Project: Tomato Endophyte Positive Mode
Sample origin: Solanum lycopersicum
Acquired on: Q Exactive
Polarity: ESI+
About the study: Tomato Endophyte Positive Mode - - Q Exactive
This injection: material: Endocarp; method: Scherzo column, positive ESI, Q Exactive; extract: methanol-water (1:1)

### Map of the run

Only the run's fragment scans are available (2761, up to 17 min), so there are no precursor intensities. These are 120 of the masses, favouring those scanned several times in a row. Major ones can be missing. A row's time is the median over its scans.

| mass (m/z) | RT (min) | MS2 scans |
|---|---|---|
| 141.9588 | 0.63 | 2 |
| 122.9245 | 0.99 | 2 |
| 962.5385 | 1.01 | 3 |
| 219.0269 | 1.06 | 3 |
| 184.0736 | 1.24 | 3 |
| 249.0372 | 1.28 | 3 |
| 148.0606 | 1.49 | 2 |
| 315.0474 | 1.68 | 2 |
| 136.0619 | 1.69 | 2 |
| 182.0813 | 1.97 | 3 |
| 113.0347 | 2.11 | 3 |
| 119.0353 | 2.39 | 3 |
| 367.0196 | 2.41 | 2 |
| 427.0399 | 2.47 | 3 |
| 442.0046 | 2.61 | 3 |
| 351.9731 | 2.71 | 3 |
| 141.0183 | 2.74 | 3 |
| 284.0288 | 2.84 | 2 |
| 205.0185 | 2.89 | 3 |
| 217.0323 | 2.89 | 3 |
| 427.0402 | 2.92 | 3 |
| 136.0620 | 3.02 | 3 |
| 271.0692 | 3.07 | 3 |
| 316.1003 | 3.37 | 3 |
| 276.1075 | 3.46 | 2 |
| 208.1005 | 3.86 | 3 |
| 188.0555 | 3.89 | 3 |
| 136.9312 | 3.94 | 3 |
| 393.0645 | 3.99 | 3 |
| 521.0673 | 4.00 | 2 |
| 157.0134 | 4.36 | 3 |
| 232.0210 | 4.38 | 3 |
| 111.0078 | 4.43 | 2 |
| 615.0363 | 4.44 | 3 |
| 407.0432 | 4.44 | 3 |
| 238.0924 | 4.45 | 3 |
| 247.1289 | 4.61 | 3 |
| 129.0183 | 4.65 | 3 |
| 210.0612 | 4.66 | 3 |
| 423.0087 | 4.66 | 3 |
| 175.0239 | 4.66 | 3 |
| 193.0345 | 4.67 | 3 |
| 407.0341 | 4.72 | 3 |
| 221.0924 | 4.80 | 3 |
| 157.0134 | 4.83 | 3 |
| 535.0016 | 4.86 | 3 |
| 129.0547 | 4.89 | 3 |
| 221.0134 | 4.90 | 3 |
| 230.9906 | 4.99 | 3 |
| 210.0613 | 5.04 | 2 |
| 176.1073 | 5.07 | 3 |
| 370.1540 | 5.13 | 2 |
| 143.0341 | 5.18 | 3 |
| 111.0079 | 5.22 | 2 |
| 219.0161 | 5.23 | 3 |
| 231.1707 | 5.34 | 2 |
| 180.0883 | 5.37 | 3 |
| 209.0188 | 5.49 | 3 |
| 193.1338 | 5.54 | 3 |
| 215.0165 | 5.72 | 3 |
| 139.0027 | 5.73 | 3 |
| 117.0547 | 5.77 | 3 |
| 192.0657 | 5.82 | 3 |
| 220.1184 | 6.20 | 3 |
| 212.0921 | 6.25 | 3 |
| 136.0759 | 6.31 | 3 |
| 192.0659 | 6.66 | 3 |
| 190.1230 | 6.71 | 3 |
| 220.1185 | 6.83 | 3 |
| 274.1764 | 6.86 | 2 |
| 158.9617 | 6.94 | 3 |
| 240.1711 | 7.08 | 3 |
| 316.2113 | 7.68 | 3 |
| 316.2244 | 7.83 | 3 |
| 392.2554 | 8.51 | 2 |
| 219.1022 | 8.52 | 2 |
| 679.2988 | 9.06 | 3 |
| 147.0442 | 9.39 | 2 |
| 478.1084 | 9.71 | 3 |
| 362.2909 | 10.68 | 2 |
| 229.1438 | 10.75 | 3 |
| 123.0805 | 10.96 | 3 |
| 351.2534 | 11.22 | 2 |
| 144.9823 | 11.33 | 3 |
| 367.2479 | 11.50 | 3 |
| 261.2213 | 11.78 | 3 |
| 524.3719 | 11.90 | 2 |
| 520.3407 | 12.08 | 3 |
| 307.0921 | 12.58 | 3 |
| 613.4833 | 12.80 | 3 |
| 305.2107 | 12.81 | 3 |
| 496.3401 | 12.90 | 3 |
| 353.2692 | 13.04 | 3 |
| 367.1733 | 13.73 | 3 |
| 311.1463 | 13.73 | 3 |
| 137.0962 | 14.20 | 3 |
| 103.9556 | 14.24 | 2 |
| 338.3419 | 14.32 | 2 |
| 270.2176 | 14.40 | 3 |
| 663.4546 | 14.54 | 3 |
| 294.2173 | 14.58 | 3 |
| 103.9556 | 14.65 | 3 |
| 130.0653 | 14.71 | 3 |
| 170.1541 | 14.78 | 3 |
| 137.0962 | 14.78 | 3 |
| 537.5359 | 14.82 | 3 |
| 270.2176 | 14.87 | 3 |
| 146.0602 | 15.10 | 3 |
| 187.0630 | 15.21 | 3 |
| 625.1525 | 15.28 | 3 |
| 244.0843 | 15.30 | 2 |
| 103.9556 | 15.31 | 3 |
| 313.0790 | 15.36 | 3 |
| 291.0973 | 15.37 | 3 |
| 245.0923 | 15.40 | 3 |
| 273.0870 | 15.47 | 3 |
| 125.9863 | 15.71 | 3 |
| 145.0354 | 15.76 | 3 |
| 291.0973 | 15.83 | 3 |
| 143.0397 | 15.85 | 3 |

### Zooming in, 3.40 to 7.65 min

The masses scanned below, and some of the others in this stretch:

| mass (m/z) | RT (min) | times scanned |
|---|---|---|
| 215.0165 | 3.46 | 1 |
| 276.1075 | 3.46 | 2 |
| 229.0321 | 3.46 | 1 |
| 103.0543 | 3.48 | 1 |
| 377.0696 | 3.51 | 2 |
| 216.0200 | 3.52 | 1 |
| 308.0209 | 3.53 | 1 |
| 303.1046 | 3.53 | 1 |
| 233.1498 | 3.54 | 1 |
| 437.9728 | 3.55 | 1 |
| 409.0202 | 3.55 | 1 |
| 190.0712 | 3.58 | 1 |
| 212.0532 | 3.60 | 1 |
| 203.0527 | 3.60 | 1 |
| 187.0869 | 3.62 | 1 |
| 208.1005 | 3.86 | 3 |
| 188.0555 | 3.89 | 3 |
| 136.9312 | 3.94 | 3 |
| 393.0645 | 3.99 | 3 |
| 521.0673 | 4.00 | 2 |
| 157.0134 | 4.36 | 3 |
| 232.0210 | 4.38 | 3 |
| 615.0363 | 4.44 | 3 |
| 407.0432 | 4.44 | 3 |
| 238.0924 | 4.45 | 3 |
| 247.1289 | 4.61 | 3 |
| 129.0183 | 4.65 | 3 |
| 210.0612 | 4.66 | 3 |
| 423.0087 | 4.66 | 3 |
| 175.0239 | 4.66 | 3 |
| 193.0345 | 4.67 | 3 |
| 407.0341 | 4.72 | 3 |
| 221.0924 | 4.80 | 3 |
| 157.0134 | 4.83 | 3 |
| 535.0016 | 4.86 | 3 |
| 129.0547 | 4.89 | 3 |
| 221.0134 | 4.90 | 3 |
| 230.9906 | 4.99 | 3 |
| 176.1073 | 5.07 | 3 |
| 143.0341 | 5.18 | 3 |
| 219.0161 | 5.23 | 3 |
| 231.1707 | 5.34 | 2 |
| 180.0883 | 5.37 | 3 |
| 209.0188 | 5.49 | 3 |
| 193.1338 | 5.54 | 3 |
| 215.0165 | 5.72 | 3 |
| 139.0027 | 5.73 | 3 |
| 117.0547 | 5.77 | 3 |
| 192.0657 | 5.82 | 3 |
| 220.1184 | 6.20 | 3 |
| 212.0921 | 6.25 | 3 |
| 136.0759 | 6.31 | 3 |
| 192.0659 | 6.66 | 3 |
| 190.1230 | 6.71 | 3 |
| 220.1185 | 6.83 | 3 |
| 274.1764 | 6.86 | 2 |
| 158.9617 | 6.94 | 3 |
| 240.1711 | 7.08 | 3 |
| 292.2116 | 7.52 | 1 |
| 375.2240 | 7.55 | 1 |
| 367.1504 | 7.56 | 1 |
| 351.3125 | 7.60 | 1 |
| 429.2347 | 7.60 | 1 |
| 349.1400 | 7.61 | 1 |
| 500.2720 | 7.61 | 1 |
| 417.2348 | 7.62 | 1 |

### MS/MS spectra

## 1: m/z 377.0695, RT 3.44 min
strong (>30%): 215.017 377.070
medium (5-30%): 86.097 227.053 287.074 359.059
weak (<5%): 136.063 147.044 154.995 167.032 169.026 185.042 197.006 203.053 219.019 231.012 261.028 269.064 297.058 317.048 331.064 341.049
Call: Precursor loses H2O to 359.059, C6H10O5 to 215.017. By mass alone: 86.097 C5H12N+.

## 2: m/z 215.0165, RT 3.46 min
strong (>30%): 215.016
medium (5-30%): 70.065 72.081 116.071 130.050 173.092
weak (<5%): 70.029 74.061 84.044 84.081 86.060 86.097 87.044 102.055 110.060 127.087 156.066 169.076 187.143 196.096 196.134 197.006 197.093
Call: Precursor loses H2O to 197.006.

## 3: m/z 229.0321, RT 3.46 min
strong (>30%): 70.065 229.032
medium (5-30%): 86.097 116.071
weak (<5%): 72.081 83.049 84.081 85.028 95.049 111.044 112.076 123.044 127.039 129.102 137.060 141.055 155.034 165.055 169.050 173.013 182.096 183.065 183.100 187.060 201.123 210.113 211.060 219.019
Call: By mass alone: 127.039 C6H7O3+, 85.028 C4H5O2+.

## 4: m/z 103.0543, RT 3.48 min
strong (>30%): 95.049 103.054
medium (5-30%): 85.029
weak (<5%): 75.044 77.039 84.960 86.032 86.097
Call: By mass alone: 77.039 C6H5+.

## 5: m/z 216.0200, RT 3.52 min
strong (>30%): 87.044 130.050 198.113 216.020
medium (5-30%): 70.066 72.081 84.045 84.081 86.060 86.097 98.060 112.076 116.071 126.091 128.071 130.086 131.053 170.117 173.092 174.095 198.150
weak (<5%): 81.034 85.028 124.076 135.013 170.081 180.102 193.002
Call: Unknown.

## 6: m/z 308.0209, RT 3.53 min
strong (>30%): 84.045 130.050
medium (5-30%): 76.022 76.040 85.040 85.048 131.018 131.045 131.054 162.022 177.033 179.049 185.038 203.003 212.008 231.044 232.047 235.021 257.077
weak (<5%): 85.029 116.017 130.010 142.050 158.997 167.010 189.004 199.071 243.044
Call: By mass alone: 85.040 C3H5N2O+, 84.045 C4H6NO+, 76.040 C2H6NO2+. Possible markers: 84.045 (glutamate or glutamine fragment).

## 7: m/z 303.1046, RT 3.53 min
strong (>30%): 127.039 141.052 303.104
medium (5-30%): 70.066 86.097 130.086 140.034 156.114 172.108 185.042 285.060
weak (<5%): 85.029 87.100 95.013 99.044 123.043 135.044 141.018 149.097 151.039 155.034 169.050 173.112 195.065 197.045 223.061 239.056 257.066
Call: Precursor loses C6H10O5 to 141.052. By mass alone: 140.034 C6H6NO3+, 130.086 C6H12NO2+, 127.039 C6H7O3+, 86.097 C5H12N+, 70.066 C4H8N+. Possible markers: 86.097 (leucine or isoleucine immonium).

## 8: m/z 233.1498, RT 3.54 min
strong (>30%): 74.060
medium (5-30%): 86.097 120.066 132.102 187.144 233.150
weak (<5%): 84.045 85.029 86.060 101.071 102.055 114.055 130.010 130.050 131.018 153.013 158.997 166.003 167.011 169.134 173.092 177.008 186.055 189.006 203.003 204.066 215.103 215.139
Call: Ion C10H21N2O4+, likely [M+H]+ of C10H20N2O4; structure open.
Assigned peaks:
  233.150 = C10H21N2O4+ precursor
  215.139 = C10H19N2O3+
  187.144 = C9H19N2O2+
  173.092 = C7H13N2O3+
  132.102 = C6H14NO2+
  130.050 = C5H8NO3+
  120.066 = C4H10NO3+
  102.055 = C4H8NO2+
  86.097 = C5H12N+
  86.060 = C4H8NO+
  85.029 = C4H5O2+
  74.060 = C3H8NO+

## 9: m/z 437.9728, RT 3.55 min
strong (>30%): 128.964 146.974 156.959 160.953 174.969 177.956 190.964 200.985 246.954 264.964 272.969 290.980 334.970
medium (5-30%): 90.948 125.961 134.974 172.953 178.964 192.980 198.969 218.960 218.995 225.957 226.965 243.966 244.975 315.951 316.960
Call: Reads as inorganic or metal-containing ion.

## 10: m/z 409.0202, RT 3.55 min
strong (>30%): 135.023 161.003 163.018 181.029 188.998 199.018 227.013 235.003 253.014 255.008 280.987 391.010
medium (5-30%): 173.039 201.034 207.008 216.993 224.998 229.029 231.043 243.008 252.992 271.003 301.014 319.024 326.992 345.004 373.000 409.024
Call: Reads as metal adduct ion.

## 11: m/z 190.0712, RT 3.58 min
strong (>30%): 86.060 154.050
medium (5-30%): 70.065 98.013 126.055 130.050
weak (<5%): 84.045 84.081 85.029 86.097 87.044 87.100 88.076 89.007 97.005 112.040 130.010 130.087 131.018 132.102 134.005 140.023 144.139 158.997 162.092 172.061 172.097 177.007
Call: Ion C7H12NO5+, likely [M+H]+ of C7H11NO5; structure open.
Assigned peaks:
  154.050 = C7H8NO3+
  130.050 = C5H8NO3+
  126.055 = C6H8NO2+
  86.060 = C4H8NO+
  70.065 = C4H8N+
Structure candidates for C7H11NO5 [M+H]+, most likely first:
  4-[(2-carboxyacetyl)amino]butanoic acid, O=C(O)CCCNC(=O)CC(=O)O (in silico): 0.16
  O=C(O)CCCNC(=O)C(=O)CO (in silico): 0.03
  not listed: 0.81

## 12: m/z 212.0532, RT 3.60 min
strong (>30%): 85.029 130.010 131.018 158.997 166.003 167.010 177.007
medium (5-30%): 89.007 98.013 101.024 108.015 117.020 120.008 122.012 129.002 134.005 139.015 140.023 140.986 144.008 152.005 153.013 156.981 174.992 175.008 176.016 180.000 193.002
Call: Elutes with scan 11, and together they fit one molecule, C7H11NO5, as [M+H]+ there and [M+Na]+ here. The ion is then C7H11NNaO5+.

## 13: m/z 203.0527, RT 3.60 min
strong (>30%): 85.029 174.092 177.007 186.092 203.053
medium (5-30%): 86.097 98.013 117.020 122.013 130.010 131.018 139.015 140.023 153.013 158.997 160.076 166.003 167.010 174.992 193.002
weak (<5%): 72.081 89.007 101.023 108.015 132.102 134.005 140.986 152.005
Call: No confident match or formula.

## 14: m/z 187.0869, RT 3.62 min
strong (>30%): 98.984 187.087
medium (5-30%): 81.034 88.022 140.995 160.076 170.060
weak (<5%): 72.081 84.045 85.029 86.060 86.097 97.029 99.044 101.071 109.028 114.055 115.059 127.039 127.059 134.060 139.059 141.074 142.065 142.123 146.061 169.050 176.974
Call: Precursor loses NH3 to 170.060, HCN to 160.076. By mass alone: 81.034 C5H5O+.

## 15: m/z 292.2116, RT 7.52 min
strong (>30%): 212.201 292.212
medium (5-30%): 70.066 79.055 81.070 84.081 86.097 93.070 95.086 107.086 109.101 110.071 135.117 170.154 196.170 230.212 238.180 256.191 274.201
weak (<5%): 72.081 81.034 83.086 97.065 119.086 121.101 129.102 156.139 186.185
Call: Ion formula probably C14H30NO5+. This ion alone may not settle the call.
Assigned peaks:
  292.212 = C14H30NO5+ precursor
  274.201 = C14H28NO4+
  256.191 = C14H26NO3+
  238.180 = C14H24NO2+
  230.212 = C13H28NO2+
  212.201 = C13H26NO+
  196.170 = C12H22NO+
  186.185 = C11H24NO+
  170.154 = C10H20NO+
  156.139 = C9H18NO+
  135.117 = C10H15+
  121.101 = C9H13+
  119.086 = C9H11+
  109.101 = C8H13+
  107.086 = C8H11+
  97.065 = C6H9O+
  95.086 = C7H11+
  93.070 = C7H9+
  86.097 = C5H12N+
  84.081 = C5H10N+
  83.086 = C6H11+
  81.070 = C6H9+
  81.034 = C5H5O+
  79.055 = C6H7+
  72.081 = C4H10N+
  70.066 = C4H8N+

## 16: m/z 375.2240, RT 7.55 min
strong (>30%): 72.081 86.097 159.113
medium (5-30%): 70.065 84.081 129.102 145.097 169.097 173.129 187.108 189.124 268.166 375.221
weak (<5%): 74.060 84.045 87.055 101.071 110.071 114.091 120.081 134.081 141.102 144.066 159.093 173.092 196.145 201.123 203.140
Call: Ion C16H31N4O6+, likely [M+H]+ of C16H30N4O6; structure open.
Assigned peaks:
  375.221 = C16H31N4O6+ precursor
  268.166 = C13H22N3O3+
  203.140 = C9H19N2O3+
  189.124 = C8H17N2O3+
  187.108 = C8H15N2O3+
  173.129 = C8H17N2O2+
  173.092 = C7H13N2O3+
  169.097 = C8H13N2O2+
  159.113 = C7H15N2O2+
  145.097 = C6H13N2O2+
  129.102 = C6H13N2O+
  110.071 = C5H8N3+
  86.097 = C5H12N+
  84.081 = C5H10N+
  84.045 = C4H6NO+
  72.081 = C4H10N+
  70.065 = C4H8N+

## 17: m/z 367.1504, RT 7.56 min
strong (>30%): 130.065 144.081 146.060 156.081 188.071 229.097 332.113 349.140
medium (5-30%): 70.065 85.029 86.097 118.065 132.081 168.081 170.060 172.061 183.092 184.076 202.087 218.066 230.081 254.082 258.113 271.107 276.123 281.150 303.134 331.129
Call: Formula C17H22N2O7, ion [M+H]+. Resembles 1-beta-D-Glucopyranosyl-L-tryptophan (NC(Cc1cn(C2OC(CO)C(O)C(O)C2O)c2ccccc12)C(=O)O) but not peak for peak; possibly an isomer.
Assigned peaks:
  332.113 = C17H18NO6+
  303.134 = C16H19N2O4+
  276.123 = C15H18NO4+
  258.113 = C15H16NO3+
  230.081 = C13H12NO3+
  229.097 = C13H13N2O2+
  218.066 = C8H12NO6+
  202.087 = C12H12NO2+
  188.071 = C11H10NO2+
  184.076 = C12H10NO+
  183.092 = C12H11N2+
  172.061 = C7H10NO4+
  170.060 = C11H8NO+
  168.081 = C12H10N+
  156.081 = C11H10N+
  146.060 = C9H8NO+
  144.081 = C10H10N+
  132.081 = C9H10N+
  130.065 = C9H8N+
  118.065 = C8H8N+
  85.029 = C4H5O2+

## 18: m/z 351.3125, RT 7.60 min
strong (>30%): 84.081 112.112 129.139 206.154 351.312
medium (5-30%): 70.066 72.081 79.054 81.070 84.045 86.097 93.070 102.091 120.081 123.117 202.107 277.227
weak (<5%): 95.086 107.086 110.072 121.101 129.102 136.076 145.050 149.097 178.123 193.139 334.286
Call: Ion C20H39N4O+, likely [M+H]+ of C20H38N4O; structure open.
Assigned peaks:
  351.312 = C20H39N4O+ precursor
  277.227 = C17H29N2O+
  206.154 = C13H20NO+
  178.123 = C11H16NO+
  129.139 = C7H17N2+
  129.102 = C6H13N2O+
  123.117 = C9H15+
  120.081 = C8H10N+
  112.112 = C7H14N+
  102.091 = C5H12NO+
  93.070 = C7H9+
  86.097 = C5H12N+
  84.081 = C5H10N+
  84.045 = C4H6NO+
  81.070 = C6H9+
  79.054 = C6H7+
  72.081 = C4H10N+
  70.066 = C4H8N+

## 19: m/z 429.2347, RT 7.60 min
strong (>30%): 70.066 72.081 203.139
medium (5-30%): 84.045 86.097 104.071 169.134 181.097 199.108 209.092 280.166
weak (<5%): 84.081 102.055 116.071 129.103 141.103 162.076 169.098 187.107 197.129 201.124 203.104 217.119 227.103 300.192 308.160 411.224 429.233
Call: Ion C19H33N4O7+, likely [M+H]+ of C19H32N4O7; structure open.
Assigned peaks:
  429.233 = C19H33N4O7+ precursor
  280.166 = C14H22N3O3+
  209.092 = C10H13N2O3+
  203.139 = C9H19N2O3+
  199.108 = C9H15N2O3+
  181.097 = C9H13N2O2+
  169.134 = C9H17N2O+
  104.071 = C4H10NO2+
  102.055 = C4H8NO2+
  86.097 = C5H12N+
  84.045 = C4H6NO+
  72.081 = C4H10N+
  70.066 = C4H8N+

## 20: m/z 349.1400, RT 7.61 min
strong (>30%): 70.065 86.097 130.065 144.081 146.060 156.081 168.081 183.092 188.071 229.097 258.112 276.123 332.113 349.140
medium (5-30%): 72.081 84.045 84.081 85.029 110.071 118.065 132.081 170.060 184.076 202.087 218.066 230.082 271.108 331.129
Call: Appears at about the same time as scan 17, and the two masses fit one molecule, C17H22N2O7, as [M+H]+ there and [M+H-H2O]+ here. That would make the ion C17H21N2O6+.
Assigned peaks:
  349.140 = C17H21N2O6+ precursor
  332.113 = C17H18NO6+
  331.129 = C17H19N2O5+
  276.123 = C15H18NO4+
  271.108 = C15H15N2O3+
  258.112 = C15H16NO3+
  230.082 = C13H12NO3+
  229.097 = C13H13N2O2+
  218.066 = C8H12NO6+
  202.087 = C12H12NO2+
  188.071 = C11H10NO2+
  184.076 = C12H10NO+
  183.092 = C12H11N2+
  170.060 = C11H8NO+
  168.081 = C12H10N+
  156.081 = C11H10N+
  146.060 = C9H8NO+
  144.081 = C10H10N+
  132.081 = C9H10N+
  130.065 = C9H8N+
  118.065 = C8H8N+
  86.097 = C5H12N+
  85.029 = C4H5O2+
  84.081 = C5H10N+
  84.045 = C4H6NO+
  72.081 = C4H10N+
  70.065 = C4H8N+

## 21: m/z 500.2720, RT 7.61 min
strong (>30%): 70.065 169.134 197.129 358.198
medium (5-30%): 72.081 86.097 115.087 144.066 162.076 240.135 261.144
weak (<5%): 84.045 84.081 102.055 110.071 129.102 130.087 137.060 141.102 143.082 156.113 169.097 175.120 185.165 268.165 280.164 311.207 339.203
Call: Ion C22H38N5O8+, likely [M+H]+ of C22H37N5O8; structure open. Class: Polypeptides.
Assigned peaks:
  358.198 = C16H28N3O6+
  261.144 = C11H21N2O5+
  240.135 = C11H18N3O3+
  197.129 = C10H17N2O2+
  169.134 = C9H17N2O+
  162.076 = C6H12NO4+
  144.066 = C6H10NO3+
  129.102 = C6H13N2O+
  115.087 = C5H11N2O+
  86.097 = C5H12N+
  72.081 = C4H10N+
  70.065 = C4H8N+
Structure candidates for C22H37N5O8 [M+H]+, most likely first:
  COC(=O)C(CCC(=O)O)NC(=O)C(NC(=O)C1CCCN1C(=O)C(C)NC(=O)C(C)N)C(C)C (in silico): 0.17
  not listed: 0.83

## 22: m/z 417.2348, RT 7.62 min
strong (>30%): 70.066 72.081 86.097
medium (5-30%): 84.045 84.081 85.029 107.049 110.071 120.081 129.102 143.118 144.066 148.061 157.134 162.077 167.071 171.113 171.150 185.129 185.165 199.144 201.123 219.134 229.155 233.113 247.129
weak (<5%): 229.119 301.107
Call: Ion C18H33N4O7+, likely [M+H]+ of C18H32N4O7; structure open.
Assigned peaks:
  247.129 = C10H19N2O5+
  233.113 = C9H17N2O5+
  229.155 = C11H21N2O3+
  229.119 = C10H17N2O4+
  219.134 = C9H19N2O4+
  201.123 = C9H17N2O3+
  199.144 = C10H19N2O2+
  185.165 = C10H21N2O+
  185.129 = C9H17N2O2+
  171.150 = C9H19N2O+
  171.113 = C8H15N2O2+
  167.071 = C9H11O3+
  162.077 = C6H12NO4+
  157.134 = C8H17N2O+
  148.061 = C5H10NO4+
  144.066 = C6H10NO3+
  143.118 = C7H15N2O+
  129.102 = C6H13N2O+
  120.081 = C8H10N+
  110.071 = C5H8N3+
  107.049 = C7H7O+
  86.097 = C5H12N+
  85.029 = C4H5O2+
  84.081 = C5H10N+
  84.045 = C4H6NO+
  72.081 = C4H10N+
  70.066 = C4H8N+

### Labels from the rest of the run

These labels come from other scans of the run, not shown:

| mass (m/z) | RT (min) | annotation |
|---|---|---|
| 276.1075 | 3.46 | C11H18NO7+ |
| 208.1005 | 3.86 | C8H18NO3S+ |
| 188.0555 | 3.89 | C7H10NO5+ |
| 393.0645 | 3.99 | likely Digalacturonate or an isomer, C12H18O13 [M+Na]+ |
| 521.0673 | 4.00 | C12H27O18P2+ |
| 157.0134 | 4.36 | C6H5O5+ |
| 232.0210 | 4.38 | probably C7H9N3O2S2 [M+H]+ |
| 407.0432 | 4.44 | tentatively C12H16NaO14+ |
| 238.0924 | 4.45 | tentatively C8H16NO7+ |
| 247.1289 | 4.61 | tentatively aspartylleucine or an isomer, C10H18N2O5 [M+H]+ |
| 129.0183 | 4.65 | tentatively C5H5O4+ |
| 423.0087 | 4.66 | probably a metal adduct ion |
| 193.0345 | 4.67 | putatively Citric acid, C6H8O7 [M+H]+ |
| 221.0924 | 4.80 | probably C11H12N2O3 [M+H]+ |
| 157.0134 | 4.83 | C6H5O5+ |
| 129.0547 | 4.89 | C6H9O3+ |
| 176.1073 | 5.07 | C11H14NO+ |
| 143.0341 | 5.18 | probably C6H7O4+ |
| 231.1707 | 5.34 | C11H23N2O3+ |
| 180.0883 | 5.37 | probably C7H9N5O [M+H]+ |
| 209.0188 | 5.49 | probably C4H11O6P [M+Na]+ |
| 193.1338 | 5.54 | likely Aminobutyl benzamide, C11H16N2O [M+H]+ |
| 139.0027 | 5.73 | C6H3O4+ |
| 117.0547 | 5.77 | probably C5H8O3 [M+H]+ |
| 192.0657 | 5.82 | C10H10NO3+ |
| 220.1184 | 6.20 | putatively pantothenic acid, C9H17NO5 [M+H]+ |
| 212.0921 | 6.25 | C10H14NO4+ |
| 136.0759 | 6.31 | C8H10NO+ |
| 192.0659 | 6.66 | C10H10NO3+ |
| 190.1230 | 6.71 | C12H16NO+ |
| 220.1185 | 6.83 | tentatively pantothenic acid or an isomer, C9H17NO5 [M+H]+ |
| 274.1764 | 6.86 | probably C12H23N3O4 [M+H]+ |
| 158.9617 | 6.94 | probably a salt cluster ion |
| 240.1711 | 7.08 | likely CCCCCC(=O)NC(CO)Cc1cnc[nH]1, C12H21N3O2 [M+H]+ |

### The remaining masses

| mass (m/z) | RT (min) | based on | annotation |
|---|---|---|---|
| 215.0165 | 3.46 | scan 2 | not assigned |
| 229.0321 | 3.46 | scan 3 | not assigned |
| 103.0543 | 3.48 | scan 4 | not assigned |
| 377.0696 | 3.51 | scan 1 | not assigned |
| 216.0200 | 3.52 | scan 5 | not assigned |
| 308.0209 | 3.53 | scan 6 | not assigned |
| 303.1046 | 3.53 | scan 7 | not assigned |
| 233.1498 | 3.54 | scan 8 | probably C10H20N2O4 [M+H]+ |
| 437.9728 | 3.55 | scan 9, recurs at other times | probably an inorganic or metal-containing ion (perhaps background, or a peak's tail) |
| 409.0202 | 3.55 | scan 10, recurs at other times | probably a metal adduct ion (perhaps background, or a peak's tail) |
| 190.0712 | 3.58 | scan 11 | probably C7H11NO5 [M+H]+ |
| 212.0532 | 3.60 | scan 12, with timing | probably [M+Na]+ of the molecule that gives 190.0712 (C7H11NO5) |
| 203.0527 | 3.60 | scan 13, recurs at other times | not assigned (perhaps background, or a peak's tail) |
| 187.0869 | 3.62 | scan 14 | not assigned |
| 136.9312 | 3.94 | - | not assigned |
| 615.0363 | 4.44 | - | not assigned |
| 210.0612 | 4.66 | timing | probably [M+NH4]+ of the molecule that gives 193.0345 (putatively Citric acid) |
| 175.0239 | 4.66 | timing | probably [M+H-H2O]+ of the molecule that gives 193.0345 (putatively Citric acid) |
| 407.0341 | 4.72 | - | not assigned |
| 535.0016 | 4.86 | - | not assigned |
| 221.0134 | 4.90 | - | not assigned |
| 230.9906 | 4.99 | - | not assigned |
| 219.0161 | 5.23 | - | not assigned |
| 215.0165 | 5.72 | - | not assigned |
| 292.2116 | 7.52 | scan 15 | tentatively C14H30NO5+ |
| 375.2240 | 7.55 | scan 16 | probably C16H30N4O6 [M+H]+ |
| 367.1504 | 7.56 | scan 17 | tentatively 1-beta-D-Glucopyranosyl-L-tryptophan or an isomer, C17H22N2O7 [M+H]+ |
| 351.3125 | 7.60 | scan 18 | probably C20H38N4O [M+H]+ |
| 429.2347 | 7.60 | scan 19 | probably C19H32N4O7 [M+H]+ |
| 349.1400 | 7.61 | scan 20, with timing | probably [M+H-H2O]+ of the molecule that gives 367.1504 (tentatively 1-beta-D-Glucopyranosyl-L-tryptophan or an isomer) |
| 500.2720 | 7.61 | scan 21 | probably C22H37N5O8 [M+H]+ |
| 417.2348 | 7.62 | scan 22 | probably C18H32N4O7 [M+H]+ |

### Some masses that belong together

- At 3.58 min, 2 masses probably come from one molecule, C7H11NO5: 190.0712 [M+H]+ and 212.0532 [M+Na]+.
- At 4.67 min, 3 masses probably come from one molecule, putatively Citric acid (C6H8O7): 193.0345 [M+H]+, 210.0612 [M+NH4]+ and 175.0239 [M+H-H2O]+.
- At 7.56 min, 2 masses probably come from one molecule, tentatively 1-beta-D-Glucopyranosyl-L-tryptophan or an isomer (C17H22N2O7): 367.1504 [M+H]+ and 349.1400 [M+H-H2O]+.